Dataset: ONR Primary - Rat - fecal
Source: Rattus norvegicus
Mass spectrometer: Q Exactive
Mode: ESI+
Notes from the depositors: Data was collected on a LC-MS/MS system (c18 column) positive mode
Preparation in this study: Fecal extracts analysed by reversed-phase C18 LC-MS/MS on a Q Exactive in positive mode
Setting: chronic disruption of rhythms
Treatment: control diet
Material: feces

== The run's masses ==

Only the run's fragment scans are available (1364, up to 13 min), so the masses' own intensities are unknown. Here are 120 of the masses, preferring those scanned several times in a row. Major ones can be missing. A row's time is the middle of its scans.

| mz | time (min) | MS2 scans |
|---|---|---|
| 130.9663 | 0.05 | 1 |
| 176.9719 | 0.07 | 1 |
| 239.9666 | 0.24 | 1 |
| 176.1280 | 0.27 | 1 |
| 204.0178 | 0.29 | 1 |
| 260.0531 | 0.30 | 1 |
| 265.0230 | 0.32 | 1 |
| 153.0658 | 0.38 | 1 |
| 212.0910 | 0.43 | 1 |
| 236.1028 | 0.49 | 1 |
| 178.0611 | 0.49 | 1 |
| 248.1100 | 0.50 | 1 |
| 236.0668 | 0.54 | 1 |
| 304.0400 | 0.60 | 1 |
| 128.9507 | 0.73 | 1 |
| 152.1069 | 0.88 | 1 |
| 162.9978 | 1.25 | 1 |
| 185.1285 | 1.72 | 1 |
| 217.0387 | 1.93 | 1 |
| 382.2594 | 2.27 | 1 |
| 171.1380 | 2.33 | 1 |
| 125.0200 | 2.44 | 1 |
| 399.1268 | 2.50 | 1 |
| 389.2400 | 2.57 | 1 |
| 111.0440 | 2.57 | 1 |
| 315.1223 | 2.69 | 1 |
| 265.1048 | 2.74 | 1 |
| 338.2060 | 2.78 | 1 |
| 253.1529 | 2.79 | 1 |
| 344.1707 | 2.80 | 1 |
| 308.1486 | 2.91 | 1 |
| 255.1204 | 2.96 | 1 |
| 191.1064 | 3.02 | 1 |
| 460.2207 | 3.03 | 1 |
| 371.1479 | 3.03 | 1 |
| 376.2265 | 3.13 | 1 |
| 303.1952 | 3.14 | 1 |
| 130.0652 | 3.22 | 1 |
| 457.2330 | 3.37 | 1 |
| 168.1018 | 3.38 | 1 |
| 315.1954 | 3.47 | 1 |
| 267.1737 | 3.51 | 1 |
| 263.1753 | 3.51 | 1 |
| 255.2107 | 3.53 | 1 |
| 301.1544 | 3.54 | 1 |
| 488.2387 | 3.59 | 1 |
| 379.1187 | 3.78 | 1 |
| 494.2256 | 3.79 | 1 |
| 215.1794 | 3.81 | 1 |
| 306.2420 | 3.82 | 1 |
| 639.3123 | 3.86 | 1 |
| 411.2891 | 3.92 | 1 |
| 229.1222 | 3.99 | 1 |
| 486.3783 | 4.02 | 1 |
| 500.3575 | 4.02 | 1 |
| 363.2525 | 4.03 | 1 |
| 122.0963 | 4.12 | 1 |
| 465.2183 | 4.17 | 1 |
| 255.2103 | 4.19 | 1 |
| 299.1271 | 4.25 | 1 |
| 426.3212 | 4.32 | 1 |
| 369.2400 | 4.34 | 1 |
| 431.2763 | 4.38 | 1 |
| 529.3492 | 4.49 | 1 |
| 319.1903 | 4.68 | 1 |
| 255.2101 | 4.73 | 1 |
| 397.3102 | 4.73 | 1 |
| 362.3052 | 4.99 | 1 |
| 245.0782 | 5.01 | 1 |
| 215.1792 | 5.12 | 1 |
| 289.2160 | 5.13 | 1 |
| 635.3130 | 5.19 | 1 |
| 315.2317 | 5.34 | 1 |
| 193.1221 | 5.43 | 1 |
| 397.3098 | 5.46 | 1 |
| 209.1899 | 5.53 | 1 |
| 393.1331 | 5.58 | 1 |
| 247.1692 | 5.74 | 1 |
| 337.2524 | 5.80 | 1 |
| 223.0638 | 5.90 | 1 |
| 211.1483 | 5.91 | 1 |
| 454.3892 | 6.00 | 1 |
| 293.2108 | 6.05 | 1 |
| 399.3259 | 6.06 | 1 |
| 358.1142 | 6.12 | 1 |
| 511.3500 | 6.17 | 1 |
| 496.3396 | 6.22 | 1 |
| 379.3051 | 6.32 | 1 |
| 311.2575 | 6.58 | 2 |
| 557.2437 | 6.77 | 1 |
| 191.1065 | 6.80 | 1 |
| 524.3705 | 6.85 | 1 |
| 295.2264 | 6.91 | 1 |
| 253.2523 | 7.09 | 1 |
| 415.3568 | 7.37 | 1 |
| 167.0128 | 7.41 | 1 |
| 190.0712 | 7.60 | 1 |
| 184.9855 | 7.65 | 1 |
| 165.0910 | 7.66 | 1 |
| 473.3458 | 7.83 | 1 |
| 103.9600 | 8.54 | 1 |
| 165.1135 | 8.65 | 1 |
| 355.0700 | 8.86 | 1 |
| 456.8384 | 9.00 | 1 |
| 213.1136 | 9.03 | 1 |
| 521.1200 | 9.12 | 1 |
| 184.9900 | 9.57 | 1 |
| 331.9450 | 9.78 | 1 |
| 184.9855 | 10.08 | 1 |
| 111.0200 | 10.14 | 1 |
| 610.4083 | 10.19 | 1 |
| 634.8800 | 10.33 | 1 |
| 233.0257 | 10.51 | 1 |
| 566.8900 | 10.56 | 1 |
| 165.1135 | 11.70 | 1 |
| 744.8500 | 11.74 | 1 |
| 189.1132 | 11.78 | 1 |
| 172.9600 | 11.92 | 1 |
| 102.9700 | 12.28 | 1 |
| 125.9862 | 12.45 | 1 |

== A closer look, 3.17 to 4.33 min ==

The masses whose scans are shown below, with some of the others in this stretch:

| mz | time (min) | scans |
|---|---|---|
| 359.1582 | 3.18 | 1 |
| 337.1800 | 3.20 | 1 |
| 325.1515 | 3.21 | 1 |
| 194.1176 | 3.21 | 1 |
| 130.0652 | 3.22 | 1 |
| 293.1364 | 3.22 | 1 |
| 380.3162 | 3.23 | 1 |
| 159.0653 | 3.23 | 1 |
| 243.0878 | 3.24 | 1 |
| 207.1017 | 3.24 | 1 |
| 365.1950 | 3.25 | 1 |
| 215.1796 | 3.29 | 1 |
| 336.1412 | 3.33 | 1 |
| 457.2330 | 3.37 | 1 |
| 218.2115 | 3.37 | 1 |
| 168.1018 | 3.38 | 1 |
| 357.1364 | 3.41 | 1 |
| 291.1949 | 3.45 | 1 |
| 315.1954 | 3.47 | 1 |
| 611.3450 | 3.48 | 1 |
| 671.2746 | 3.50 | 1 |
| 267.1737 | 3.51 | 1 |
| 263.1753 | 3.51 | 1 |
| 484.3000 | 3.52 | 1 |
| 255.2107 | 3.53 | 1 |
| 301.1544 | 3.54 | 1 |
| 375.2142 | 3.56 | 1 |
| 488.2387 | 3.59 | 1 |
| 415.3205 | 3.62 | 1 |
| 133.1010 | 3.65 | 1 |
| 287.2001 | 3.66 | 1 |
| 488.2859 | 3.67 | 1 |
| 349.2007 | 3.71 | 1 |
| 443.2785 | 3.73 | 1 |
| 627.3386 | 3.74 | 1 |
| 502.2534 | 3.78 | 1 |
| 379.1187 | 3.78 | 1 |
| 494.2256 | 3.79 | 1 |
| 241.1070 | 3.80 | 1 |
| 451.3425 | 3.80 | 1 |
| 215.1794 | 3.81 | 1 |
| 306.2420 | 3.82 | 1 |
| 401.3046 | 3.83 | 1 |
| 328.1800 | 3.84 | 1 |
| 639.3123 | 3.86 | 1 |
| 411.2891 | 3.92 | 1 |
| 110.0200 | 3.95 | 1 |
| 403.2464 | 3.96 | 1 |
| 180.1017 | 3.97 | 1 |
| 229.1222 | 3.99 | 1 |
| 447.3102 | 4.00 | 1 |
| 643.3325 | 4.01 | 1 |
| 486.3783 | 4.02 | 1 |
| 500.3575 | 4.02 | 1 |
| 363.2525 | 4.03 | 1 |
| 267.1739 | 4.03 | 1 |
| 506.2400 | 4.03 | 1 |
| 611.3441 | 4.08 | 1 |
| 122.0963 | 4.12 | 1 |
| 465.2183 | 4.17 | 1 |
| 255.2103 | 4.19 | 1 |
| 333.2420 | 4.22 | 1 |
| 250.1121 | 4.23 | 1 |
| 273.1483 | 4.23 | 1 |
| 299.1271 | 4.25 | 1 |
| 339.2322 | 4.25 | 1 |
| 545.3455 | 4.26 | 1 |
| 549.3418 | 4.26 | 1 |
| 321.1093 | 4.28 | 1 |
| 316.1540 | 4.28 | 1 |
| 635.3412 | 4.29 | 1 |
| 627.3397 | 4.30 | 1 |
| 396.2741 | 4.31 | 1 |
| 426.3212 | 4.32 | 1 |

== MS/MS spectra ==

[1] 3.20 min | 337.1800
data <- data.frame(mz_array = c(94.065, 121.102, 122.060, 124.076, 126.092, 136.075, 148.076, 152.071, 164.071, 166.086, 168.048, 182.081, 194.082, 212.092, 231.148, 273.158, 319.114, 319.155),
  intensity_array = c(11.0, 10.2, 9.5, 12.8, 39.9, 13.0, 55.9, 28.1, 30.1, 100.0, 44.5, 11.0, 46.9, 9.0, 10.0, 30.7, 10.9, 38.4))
Low-mass fragments fit 136.075 C8H10NO+, 126.092 C7H12NO+, 124.076 C7H10NO+, 122.060 C7H8NO+, 121.102 C9H13+, 94.065 C6H8N+.

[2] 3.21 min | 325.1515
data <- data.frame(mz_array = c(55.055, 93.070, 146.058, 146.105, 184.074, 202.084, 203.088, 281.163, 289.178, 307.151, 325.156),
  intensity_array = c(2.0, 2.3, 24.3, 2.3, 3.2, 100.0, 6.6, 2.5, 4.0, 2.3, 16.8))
C17H22N2NaO3+; most likely C17H22N2O3 as [M+Na]+. No structure assigned. Estimated probability 0.71.
Assigned peaks:
  m/z 325.156 C17H22N2NaO3+ precursor
  m/z 202.084 C10H13NNaO2+ (C7H9NO lost)
  m/z 146.058 C7H9NNaO+ (C10H13NO2 lost)

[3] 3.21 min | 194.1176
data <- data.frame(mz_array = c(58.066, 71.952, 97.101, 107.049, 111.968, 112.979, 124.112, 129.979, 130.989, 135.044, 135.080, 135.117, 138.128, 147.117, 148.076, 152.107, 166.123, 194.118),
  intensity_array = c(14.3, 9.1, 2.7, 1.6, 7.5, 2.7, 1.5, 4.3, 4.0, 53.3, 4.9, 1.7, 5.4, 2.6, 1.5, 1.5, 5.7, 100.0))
C11H16NO2+; most likely C11H16NO2 as [M]+. No structure assigned. Estimated probability 0.78.
Assigned peaks:
  m/z 194.118 C11H16NO2+ precursor
  m/z 166.123 C10H16NO+ (CO lost)
  m/z 138.128 C9H16N+ (C2O2 lost)
  m/z 135.080 C9H11O+ (C2H5NO lost)
  m/z 135.044 C8H7O2+ (C3H9N lost)
  m/z 97.101 C7H13+ (C4H3NO2 lost)
  m/z 58.066 C3H8N+ (C8H8O2 lost)
Possible structures for C11H16NO2 [M]+ (probability):
  (4-carboxyphenyl)methyl-trimethylazanium, C[N+](C)(C)Cc1ccc(C(=O)O)cc1, p=0.48
  (3-carboxyphenyl)methyl-trimethylazanium, C[N+](C)(C)Cc1cccc(C(=O)O)c1, p=0.03
  something else, p=0.49

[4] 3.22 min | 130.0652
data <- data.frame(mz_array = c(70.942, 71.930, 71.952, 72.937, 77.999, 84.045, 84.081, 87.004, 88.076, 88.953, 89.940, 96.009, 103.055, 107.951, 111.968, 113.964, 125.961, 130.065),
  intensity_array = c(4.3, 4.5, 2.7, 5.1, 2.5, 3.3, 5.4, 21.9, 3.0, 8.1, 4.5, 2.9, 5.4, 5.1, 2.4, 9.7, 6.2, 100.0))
Tentative composition C9H8N+. The call may need more than this one scan.

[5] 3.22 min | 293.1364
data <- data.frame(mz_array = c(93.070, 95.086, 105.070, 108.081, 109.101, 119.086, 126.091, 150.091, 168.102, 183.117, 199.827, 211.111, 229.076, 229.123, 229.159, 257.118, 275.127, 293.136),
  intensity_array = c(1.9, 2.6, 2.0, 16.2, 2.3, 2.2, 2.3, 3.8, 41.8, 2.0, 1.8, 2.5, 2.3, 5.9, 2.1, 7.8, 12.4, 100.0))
Losses from the precursor: H2O to 275.127. Low-mass fragments fit 150.091 C9H12NO+, 126.091 C7H12NO+, 119.086 C9H11+, 109.101 C8H13+, 108.081 C7H10N+, 95.086 C7H11+.

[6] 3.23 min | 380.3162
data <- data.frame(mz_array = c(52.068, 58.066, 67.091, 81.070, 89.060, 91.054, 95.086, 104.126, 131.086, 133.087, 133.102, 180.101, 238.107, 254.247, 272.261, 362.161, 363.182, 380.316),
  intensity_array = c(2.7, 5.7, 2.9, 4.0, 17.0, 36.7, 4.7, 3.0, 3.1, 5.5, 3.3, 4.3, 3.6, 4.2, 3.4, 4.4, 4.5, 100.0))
Tentative composition C23H42NO3+. Estimated probability 0.75.
Assigned peaks:
  m/z 380.316 C23H42NO3+ precursor
  m/z 180.101 C10H14NO2+
  m/z 133.102 C10H13+
  m/z 131.086 C10H11+
  m/z 95.086 C7H11+
  m/z 91.054 C7H7+
  m/z 81.070 C6H9+
  m/z 58.066 C3H8N+

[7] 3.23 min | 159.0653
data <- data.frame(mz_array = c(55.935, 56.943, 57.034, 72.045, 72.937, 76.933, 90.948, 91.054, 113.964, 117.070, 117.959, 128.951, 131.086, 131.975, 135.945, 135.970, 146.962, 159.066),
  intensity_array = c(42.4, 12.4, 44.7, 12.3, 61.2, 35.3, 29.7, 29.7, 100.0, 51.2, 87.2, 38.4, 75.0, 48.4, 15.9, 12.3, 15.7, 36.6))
Tentative composition C7H11O4+. A better scan would help confirm this. Much of the strong signal is not assigned to this ion.

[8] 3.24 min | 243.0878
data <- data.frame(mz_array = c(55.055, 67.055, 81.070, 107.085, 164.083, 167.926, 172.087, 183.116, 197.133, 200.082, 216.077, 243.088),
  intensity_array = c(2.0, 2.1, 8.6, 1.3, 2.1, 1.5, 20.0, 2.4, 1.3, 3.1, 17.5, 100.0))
[M+H]+ of C12H10N4O2, probably lumichrome, Cc1cc2nc3[nH]c(=O)[nH]c(=O)c3nc2cc1C. Estimated probability 0.89.
Assigned peaks:
  m/z 243.088 C12H11N4O2+ precursor
  m/z 216.077 C11H10N3O2+ (HCN lost)
  m/z 200.082 C11H10N3O+ (HNCO lost)
  m/z 172.087 C10H10N3+ (C2HNO2 lost)
  m/z 67.055 C5H7+ (C7H4N4O2 lost)
  m/z 55.055 C4H7+ (C8H4N4O2 lost)
Possible structures for C12H10N4O2 [M+H]+ (probability):
  lumichrome, Cc1cc2nc3[nH]c(=O)[nH]c(=O)c3nc2cc1C, p=0.89
  something else, p=0.11

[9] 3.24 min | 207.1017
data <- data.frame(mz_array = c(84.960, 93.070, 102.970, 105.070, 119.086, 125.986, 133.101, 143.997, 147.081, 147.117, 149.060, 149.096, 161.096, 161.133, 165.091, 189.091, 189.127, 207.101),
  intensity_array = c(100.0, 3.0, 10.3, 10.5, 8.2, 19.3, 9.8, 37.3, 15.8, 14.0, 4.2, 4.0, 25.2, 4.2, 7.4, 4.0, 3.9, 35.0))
Probably not a sample metabolite as such: calcium adduct ion, CaC6H19N2O3+. Estimated probability 0.75.

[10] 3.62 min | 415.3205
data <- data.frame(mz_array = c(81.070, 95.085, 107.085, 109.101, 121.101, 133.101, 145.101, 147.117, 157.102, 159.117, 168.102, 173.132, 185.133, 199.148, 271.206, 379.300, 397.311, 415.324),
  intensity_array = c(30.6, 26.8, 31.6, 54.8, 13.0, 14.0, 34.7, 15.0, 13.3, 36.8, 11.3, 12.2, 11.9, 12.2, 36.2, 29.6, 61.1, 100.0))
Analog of 7-Oxocholesterol (CC(C)CCCC(C)C1CCC2C3C(=O)C=C4CC(O)CCC4(C)C3CCC12C); mass difference +13.9793, +O -H2. Likely C27H42O3, observed as [M+H]+. The scaffold is a hypothesis.
Assigned peaks:
  m/z 415.324 C27H43O3+ precursor
  m/z 397.311 C27H41O2+ (H2O lost)
  m/z 379.300 C27H39O+ (2 H2O lost)
  m/z 271.206 C19H27O+ (C8H16O2 lost)
  m/z 199.148 C15H19+
  m/z 185.133 C14H17+
  m/z 159.117 C12H15+
  m/z 157.102 C12H13+
  m/z 147.117 C11H15+
  m/z 145.101 C11H13+
  m/z 133.101 C10H13+
  m/z 121.101 C9H13+
  m/z 109.101 C8H13+
  m/z 107.085 C8H11+
  m/z 95.085 C7H11+
  m/z 81.070 C6H9+

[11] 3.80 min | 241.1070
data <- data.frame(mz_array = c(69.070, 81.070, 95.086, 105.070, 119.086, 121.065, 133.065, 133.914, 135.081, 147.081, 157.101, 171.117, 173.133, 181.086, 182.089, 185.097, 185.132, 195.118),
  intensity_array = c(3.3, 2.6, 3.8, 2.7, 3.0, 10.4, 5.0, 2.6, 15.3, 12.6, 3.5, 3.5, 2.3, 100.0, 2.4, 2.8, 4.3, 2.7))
C12H17O5+; most likely C12H16O5 as [M+H]+. No structure assigned. Estimated probability 0.91.
Assigned peaks:
  m/z 181.086 C10H13O3+ (C2H4O2 lost)
  m/z 147.081 C10H11O+ (C2H6O4 lost)
  m/z 135.081 C9H11O+ (C3H6O4 lost)
  m/z 133.065 C9H9O+ (C3H8O4 lost)
  m/z 121.065 C8H9O+ (C4H8O4 lost)

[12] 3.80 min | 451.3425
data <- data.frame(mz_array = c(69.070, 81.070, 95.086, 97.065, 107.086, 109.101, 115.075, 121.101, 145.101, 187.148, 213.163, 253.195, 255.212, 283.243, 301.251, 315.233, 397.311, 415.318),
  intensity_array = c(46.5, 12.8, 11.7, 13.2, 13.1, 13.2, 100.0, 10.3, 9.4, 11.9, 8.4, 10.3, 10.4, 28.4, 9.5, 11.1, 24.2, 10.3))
C27H47O5+; most likely C27H46O5 as [M+H]+. No structure assigned. Estimated probability 0.76.
Assigned peaks:
  m/z 397.311 C27H41O2+ (3 H2O lost)
  m/z 213.163 C16H21+
  m/z 187.148 C14H19+
  m/z 145.101 C11H13+
  m/z 121.101 C9H13+
  m/z 115.075 C6H11O2+
  m/z 109.101 C8H13+
  m/z 107.086 C8H11+
  m/z 97.065 C6H9O+
  m/z 95.086 C7H11+
  m/z 81.070 C6H9+
  m/z 69.070 C5H9+

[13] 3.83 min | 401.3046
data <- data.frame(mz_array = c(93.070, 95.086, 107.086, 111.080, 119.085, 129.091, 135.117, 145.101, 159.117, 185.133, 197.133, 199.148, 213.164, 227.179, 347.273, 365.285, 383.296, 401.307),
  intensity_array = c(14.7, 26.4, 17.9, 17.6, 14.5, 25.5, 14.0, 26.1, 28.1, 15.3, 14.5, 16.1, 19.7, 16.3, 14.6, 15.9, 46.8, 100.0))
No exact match. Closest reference: 9-acetyl-17-hydroxy-10,14-dimethyl-20-oxahexacyclo[11.9.0.0<2,10>.0<4,9>.0<14, 19>.0<19,21>]docosane, CC(=O)C12CCCCC1CC1C3CC4OC45CC(O)CCC5(C)C3CCC12C ([M+H]+ 387.2894), shifted by +14.0157 (+CH2). Likely C26H40O3, observed as [M+H]+. The formula is firmer than the structure.
Assigned peaks:
  m/z 401.307 C26H41O3+ precursor
  m/z 383.296 C26H39O2+ (H2O lost)
  m/z 365.285 C26H37O+ (2 H2O lost)
  m/z 347.273 C26H35+ (3 H2O lost)
  m/z 227.179 C17H23+ (C9H18O3 lost)
  m/z 213.164 C16H21+ (C10H20O3 lost)
  m/z 199.148 C15H19+
  m/z 197.133 C15H17+
  m/z 185.133 C14H17+
  m/z 159.117 C12H15+
  m/z 145.101 C11H13+
  m/z 135.117 C10H15+
  m/z 119.085 C9H11+
  m/z 107.086 C8H11+
  m/z 95.086 C7H11+
  m/z 93.070 C7H9+

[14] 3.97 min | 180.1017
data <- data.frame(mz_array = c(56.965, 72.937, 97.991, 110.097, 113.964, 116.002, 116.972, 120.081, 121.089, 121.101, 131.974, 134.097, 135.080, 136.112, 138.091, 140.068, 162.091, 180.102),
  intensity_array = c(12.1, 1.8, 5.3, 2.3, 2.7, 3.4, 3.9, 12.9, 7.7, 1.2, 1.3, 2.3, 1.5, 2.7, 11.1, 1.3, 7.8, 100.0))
Composition C10H14NO2+; not identified further. Estimated probability 0.99.
Assigned peaks:
  m/z 180.102 C10H14NO2+ precursor
  m/z 162.091 C10H12NO+ (H2O lost)
  m/z 138.091 C8H12NO+ (C2H2O lost)
  m/z 136.112 C9H14N+ (CO2 lost)
  m/z 135.080 C9H11O+ (CH3NO lost)
  m/z 134.097 C9H12N+ (CH2O2 lost)
  m/z 121.101 C9H13+ (CHNO2 lost)
  m/z 121.089 C8H11N+•
  m/z 120.081 C8H10N+ (C2H4O2 lost)
  m/z 110.097 C7H12N+ (C3H2O2 lost)

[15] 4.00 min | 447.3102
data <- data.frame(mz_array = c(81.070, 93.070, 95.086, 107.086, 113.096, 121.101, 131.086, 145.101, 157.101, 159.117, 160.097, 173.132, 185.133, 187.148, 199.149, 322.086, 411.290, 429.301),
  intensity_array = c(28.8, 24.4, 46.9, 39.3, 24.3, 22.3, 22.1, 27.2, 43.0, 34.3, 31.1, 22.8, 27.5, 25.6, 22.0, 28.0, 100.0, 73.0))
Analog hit: cholic acid | CC(CCC(=O)O)C1CCC2C3C(O)CC4CC(O)CCC4(C)C3CC(O)C12C | [M+H-H2O]+ | delta +56.0262 | +C3H4O. That gives C27H43O5+. The formula is firmer than the structure.
Assigned peaks:
  m/z 429.301 C27H41O4+ (H2O lost)
  m/z 411.290 C27H39O3+ (2 H2O lost)
  m/z 199.149 C15H19+
  m/z 187.148 C14H19+
  m/z 185.133 C14H17+
  m/z 173.132 C13H17+
  m/z 159.117 C12H15+
  m/z 157.101 C12H13+
  m/z 145.101 C11H13+
  m/z 131.086 C10H11+
  m/z 121.101 C9H13+
  m/z 107.086 C8H11+
  m/z 95.086 C7H11+
  m/z 93.070 C7H9+
  m/z 81.070 C6H9+

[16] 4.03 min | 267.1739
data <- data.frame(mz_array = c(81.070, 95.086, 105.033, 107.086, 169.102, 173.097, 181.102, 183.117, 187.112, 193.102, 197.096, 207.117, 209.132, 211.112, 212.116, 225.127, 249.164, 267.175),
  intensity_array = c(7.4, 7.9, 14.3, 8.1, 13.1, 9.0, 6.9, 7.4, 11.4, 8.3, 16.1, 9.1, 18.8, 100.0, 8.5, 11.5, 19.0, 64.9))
Composition C19H23O+; not identified further. Estimated probability 0.99.
Assigned peaks:
  m/z 267.175 C19H23O+ precursor
  m/z 249.164 C19H21+ (H2O lost)
  m/z 225.127 C16H17O+ (C3H6 lost)
  m/z 211.112 C15H15O+ (C4H8 lost)
  m/z 209.132 C16H17+ (C3H6O lost)
  m/z 207.117 C16H15+ (C3H8O lost)
  m/z 197.096 C14H13O+ (C5H10 lost)
  m/z 193.102 C15H13+ (C4H10O lost)
  m/z 187.112 C13H15O+ (C6H8 lost)
  m/z 183.117 C14H15+ (C5H8O lost)
  m/z 181.102 C14H13+ (C5H10O lost)
  m/z 173.097 C12H13O+ (C7H10 lost)
  m/z 169.102 C13H13+ (C6H10O lost)
  m/z 107.086 C8H11+ (C11H12O lost)
  m/z 105.033 C7H5O+ (C12H18 lost)
  m/z 95.086 C7H11+ (C12H12O lost)
  m/z 81.070 C6H9+ (C13H14O lost)

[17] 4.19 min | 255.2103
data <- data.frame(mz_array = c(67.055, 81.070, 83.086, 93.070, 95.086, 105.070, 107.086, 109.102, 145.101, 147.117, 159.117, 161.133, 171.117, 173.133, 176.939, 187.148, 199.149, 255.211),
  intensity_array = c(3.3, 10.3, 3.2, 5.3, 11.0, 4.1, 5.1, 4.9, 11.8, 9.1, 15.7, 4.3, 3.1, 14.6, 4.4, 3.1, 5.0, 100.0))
Composition C19H27+; not identified further. Estimated probability 1.00. Likely class: Steroids and steroid derivatives.
Assigned peaks:
  m/z 255.211 C19H27+ precursor
  m/z 199.149 C15H19+ (C4H8 lost)
  m/z 187.148 C14H19+ (C5H8 lost)
  m/z 173.133 C13H17+ (C6H10 lost)
  m/z 171.117 C13H15+ (C6H12 lost)
  m/z 161.133 C12H17+ (C7H10 lost)
  m/z 159.117 C12H15+ (C7H12 lost)
  m/z 147.117 C11H15+ (C8H12 lost)
  m/z 145.101 C11H13+ (C8H14 lost)
  m/z 109.102 C8H13+ (C11H14 lost)
  m/z 107.086 C8H11+ (C11H16 lost)
  m/z 105.070 C8H9+ (C11H18 lost)
  m/z 95.086 C7H11+ (C12H16 lost)
  m/z 93.070 C7H9+ (C12H18 lost)
  m/z 83.086 C6H11+ (C13H16 lost)
  m/z 81.070 C6H9+ (C13H18 lost)
  m/z 67.055 C5H7+ (C14H20 lost)

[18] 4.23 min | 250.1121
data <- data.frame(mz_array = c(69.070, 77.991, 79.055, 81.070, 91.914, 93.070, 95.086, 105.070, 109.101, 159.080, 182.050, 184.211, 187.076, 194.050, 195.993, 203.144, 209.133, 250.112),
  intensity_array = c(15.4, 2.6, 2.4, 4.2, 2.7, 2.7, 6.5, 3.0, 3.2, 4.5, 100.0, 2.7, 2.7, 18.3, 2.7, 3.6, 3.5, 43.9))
[M+H]+ of C11H15N5S; best candidate, uncertain: N-(3-methylbut-2-enyl)-2-methylsulfanyl-7H-purin-6-amine, CSc1nc(NCC=C(C)C)c2[nH]cnc2n1. Estimated probability 0.59.
Assigned peaks:
  m/z 250.112 C11H16N5S+ precursor
  m/z 194.050 C7H8N5S+ (C4H8 lost)
  m/z 182.050 C6H8N5S+ (C5H8 lost)
  m/z 95.086 C7H11+ (C4H5N5S lost)
  m/z 81.070 C6H9+ (C5H7N5S lost)
  m/z 69.070 C5H9+ (C6H7N5S lost)
Possible structures for C11H15N5S [M+H]+ (probability):
  N-(3-methylbut-2-enyl)-2-methylsulfanyl-7H-purin-6-amine, CSc1nc(NCC=C(C)C)c2[nH]cnc2n1, p=0.59
  something else, p=0.41

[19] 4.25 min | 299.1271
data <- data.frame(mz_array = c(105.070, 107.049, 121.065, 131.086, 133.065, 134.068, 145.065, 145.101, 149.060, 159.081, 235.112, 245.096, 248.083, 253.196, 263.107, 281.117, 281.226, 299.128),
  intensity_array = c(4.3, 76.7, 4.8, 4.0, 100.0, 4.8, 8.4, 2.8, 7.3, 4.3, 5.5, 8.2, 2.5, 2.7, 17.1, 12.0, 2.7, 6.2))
Enterolactone, C18H18O4, [M+H]+, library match (level 2). SMILES c1(O)cccc(CC2C(=O)OCC2Cc2cccc(O)c2)c1.
Assigned peaks:
  m/z 299.128 C18H19O4+ precursor
  m/z 281.117 C18H17O3+ (H2O lost)
  m/z 263.107 C18H15O2+ (2 H2O lost)
  m/z 245.096 C18H13O+ (3 H2O lost)
  m/z 235.112 C17H15O+ (CH2O2 + H2O lost)
  m/z 159.081 C11H11O+ (C7H8O3 lost)
  m/z 149.060 C9H9O2+ (C9H10O2 lost)
  m/z 145.065 C10H9O+ (C8H10O3 lost)
  m/z 133.065 C9H9O+ (C9H10O3 lost)
  m/z 121.065 C8H9O+ (C10H10O3 lost)
  m/z 107.049 C7H7O+ from *Cc1cccc(O)c1
  m/z 105.070 C8H9+ (C10H10O4 lost)

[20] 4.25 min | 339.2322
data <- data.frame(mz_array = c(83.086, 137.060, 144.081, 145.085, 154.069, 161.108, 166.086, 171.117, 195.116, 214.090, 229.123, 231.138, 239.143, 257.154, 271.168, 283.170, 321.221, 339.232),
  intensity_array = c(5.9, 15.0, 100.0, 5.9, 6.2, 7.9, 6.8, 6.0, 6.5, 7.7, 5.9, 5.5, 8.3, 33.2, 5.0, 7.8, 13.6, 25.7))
Tentative composition C23H31O2+. A better scan would help confirm this. Much of the strong signal is not assigned to this ion.

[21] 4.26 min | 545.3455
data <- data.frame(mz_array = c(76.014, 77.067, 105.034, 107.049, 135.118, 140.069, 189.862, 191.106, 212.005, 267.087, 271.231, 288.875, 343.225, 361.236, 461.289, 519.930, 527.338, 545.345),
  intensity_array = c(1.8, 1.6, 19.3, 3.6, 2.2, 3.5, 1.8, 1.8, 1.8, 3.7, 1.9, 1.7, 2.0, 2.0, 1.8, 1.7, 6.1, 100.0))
Tentative composition C30H50NaO7+. A better scan would help confirm this. Estimated probability 0.62.
Assigned peaks:
  m/z 545.345 C30H50NaO7+ precursor
  m/z 361.236 C20H34NaO4+ (C10H16O3 lost)
  m/z 343.225 C20H32NaO3+
  m/z 267.087 C13H15O6+
  m/z 135.118 C10H15+
  m/z 107.049 C7H7O+
  m/z 105.034 C7H5O+

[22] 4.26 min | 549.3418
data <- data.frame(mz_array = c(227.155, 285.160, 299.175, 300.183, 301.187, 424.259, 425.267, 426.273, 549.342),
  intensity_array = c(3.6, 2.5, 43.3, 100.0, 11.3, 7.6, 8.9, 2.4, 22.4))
Tentative composition C32H45N4O4+. Estimated probability 0.89. Likely class: Tetrapyrroles and derivatives. A better scan would help confirm this.
Assigned peaks:
  m/z 549.342 C32H45N4O4+ precursor
  m/z 424.259 C25H34N3O3+ (C7H11NO lost)
  m/z 300.183 C18H24N2O2+•
  m/z 299.175 C18H23N2O2+

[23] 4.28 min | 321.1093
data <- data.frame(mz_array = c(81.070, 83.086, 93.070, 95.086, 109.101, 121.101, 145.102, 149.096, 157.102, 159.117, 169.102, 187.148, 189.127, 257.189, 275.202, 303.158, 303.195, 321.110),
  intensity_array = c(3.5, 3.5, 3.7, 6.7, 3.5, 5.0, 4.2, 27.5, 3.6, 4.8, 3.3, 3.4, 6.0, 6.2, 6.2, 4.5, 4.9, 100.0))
Appears at about the same time as scan 19, and the two masses fit one molecule, C18H18O4, as [M+H]+ there and [M+Na]+ here. That would make the ion C18H18NaO4+.
Assigned peaks:
  m/z 321.110 C18H18NaO4+ precursor
  m/z 169.102 C13H13+ (C5H5NaO4 lost)
  m/z 159.117 C12H15+ (C6H3NaO4 lost)
  m/z 157.102 C12H13+ (C6H5NaO4 lost)
  m/z 149.096 C10H13O+ (C8H5NaO3 lost)
  m/z 145.102 C11H13+ (C7H5NaO4 lost)
  m/z 121.101 C9H13+
  m/z 109.101 C8H13+
  m/z 95.086 C7H11+
  m/z 93.070 C7H9+
  m/z 83.086 C6H11+
  m/z 81.070 C6H9+
Possible structures for C18H18O4 [M+Na]+ (probability):
  metochalcone, COc1ccc(C=CC(=O)c2ccc(OC)cc2OC)cc1, p=0.21
  5,7-dimethoxy-8-methyl-2-phenyl-2,3-dihydrochromen-4-one, COc1cc(OC)c2c(c1C)OC(c1ccccc1)CC2=O, p=0.03
  something else, p=0.76

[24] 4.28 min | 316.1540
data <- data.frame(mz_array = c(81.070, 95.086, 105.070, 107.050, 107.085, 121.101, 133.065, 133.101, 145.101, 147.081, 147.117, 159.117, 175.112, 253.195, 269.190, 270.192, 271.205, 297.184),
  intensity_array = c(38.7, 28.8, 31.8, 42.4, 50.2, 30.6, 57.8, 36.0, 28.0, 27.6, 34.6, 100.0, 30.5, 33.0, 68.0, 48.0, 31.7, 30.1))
Comes out with scan 19, and together they fit one molecule, C18H18O4, as [M+H]+ there and [M+NH4]+ here. [M+NH4]+ of C18H18O4; best candidate, uncertain: Enterolactone, O=C1OCC(Cc2cccc(O)c2)C1Cc1cccc(O)c1. A better scan would help confirm this. Estimated probability 0.53.
Assigned peaks:
  m/z 175.112 C12H15O+ (C6H7NO3 lost)
  m/z 159.117 C12H15+ (C6H7NO4 lost)
  m/z 147.117 C11H15+ (C7H7NO4 lost)
  m/z 147.081 C10H11O+ (C8H11NO3 lost)
  m/z 145.101 C11H13+ (C7H9NO4 lost)
  m/z 133.101 C10H13+ (C8H9NO4 lost)
  m/z 133.065 C9H9O+ (C9H13NO3 lost)
  m/z 121.101 C9H13+ (C9H9NO4 lost)
  m/z 107.085 C8H11+
  m/z 107.050 C7H7O+
  m/z 105.070 C8H9+
  m/z 95.086 C7H11+
  m/z 81.070 C6H9+
Possible structures for C18H18O4 [M+NH4]+ (probability):
  Enterolactone, O=C1OCC(Cc2cccc(O)c2)C1Cc1cccc(O)c1, p=0.53
  4,4-bis[(3-hydroxyphenyl)methyl]oxolan-2-one, O=C1CC(Cc2cccc(O)c2)(Cc2cccc(O)c2)CO1, p=0.08
  something else, p=0.39

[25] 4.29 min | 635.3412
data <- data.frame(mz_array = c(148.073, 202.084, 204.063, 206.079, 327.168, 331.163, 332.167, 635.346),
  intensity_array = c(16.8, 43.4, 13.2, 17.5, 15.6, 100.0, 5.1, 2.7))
Tentative formulas, best first: C33H48N4NaO7+ 0.13.

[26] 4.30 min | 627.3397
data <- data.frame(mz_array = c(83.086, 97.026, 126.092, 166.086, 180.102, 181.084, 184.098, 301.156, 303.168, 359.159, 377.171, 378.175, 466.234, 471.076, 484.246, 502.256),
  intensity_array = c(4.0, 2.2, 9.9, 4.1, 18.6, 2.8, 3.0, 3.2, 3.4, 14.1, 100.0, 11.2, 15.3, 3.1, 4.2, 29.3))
Tentative composition C33H47N4O8+. Estimated probability 0.63.
Assigned peaks:
  m/z 502.256 C26H36N3O7+ (C7H11NO lost)
  m/z 466.234 C26H32N3O5+ (C7H15NO3 lost)
  m/z 377.171 C19H25N2O6+
  m/z 359.159 C19H23N2O5+
  m/z 180.102 C10H14NO2+
  m/z 166.086 C9H12NO2+
  m/z 126.092 C7H12NO+

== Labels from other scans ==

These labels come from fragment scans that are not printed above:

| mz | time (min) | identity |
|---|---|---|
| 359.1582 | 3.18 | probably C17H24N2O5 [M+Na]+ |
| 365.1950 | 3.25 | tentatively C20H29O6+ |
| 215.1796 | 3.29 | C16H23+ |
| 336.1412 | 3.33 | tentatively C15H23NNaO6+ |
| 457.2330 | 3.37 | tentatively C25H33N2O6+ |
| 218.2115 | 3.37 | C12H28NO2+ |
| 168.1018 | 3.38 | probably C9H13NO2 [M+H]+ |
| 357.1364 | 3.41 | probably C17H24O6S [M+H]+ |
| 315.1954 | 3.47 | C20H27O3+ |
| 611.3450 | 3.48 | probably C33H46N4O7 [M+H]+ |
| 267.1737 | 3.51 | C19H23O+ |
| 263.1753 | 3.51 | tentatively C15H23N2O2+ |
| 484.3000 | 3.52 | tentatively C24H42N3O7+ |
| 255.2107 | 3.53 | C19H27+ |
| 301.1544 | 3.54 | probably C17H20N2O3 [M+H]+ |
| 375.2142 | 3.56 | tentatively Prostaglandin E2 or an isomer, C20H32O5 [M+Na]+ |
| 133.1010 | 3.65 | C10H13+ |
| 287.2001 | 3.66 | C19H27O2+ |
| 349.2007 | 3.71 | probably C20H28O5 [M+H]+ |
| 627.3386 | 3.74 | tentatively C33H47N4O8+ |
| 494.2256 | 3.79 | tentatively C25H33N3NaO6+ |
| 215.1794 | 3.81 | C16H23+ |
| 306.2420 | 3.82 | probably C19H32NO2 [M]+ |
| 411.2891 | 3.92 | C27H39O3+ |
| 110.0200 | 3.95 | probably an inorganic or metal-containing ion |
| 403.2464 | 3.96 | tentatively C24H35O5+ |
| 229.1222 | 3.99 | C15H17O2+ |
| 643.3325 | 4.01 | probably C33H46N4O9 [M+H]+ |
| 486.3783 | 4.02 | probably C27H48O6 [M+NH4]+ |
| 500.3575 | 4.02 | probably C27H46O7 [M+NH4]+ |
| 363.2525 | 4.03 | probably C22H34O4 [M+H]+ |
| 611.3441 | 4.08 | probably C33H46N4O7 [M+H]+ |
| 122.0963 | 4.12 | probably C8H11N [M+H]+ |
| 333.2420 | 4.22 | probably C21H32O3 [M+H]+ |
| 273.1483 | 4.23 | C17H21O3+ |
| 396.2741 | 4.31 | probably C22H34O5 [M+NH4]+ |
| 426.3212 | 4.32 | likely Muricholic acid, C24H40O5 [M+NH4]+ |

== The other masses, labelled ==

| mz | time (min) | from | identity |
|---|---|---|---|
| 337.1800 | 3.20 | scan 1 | unassigned |
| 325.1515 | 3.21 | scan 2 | probably C17H22N2O3 [M+Na]+ |
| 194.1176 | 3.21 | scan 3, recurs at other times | probably C11H16NO2 [M]+ (perhaps background, or a peak's tail) |
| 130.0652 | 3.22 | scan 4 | tentatively C9H8N+ |
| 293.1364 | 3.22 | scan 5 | unassigned |
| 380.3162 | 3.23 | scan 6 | tentatively C23H42NO3+ |
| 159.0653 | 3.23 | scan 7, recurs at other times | tentatively C7H11O4+ (the spectrum may be mixed) (perhaps background, or a peak's tail) |
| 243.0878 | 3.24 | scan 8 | likely lumichrome, C12H10N4O2 [M+H]+ |
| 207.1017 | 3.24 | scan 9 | probably a calcium adduct ion |
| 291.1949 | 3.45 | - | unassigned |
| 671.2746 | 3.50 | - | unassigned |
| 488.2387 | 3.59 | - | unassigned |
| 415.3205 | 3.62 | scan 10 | probably C27H42O3 [M+H]+ |
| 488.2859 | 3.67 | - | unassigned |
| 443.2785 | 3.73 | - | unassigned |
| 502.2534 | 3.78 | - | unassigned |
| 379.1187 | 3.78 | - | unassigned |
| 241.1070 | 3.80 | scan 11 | probably C12H16O5 [M+H]+ |
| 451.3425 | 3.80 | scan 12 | probably C27H46O5 [M+H]+ |
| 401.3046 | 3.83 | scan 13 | probably C26H40O3 [M+H]+ |
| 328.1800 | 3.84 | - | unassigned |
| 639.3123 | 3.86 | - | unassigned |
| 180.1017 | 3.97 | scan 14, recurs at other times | C10H14NO2+ (perhaps background, or a peak's tail) |
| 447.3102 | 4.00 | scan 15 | C27H43O5+ |
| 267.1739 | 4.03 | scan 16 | C19H23O+ |
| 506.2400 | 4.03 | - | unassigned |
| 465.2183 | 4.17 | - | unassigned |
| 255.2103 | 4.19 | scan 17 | C19H27+ |
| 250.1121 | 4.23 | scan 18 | tentatively N-(3-methylbut-2-enyl)-2-methylsulfanyl-7H-purin-6-amine, C11H15N5S [M+H]+ |
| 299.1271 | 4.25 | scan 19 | putatively Enterolactone, C18H18O4 [M+H]+ |
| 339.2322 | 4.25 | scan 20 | tentatively C23H31O2+ (the spectrum may be mixed) |
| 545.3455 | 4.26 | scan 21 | tentatively C30H50NaO7+ |
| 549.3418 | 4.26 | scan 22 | tentatively C32H45N4O4+ |
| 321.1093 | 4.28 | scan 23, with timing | probably [M+Na]+ of the molecule that gives 299.1271 (putatively Enterolactone) |
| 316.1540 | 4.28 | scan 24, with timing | probably [M+NH4]+ of the molecule that gives 299.1271 (putatively Enterolactone) |
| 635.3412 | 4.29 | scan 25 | unassigned |
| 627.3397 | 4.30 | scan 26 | tentatively C33H47N4O8+ |

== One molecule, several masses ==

- At 4.25 min, 3 masses probably come from one molecule, putatively Enterolactone (C18H18O4): 299.1271 [M+H]+, 321.1093 [M+Na]+ and 316.1540 [M+NH4]+.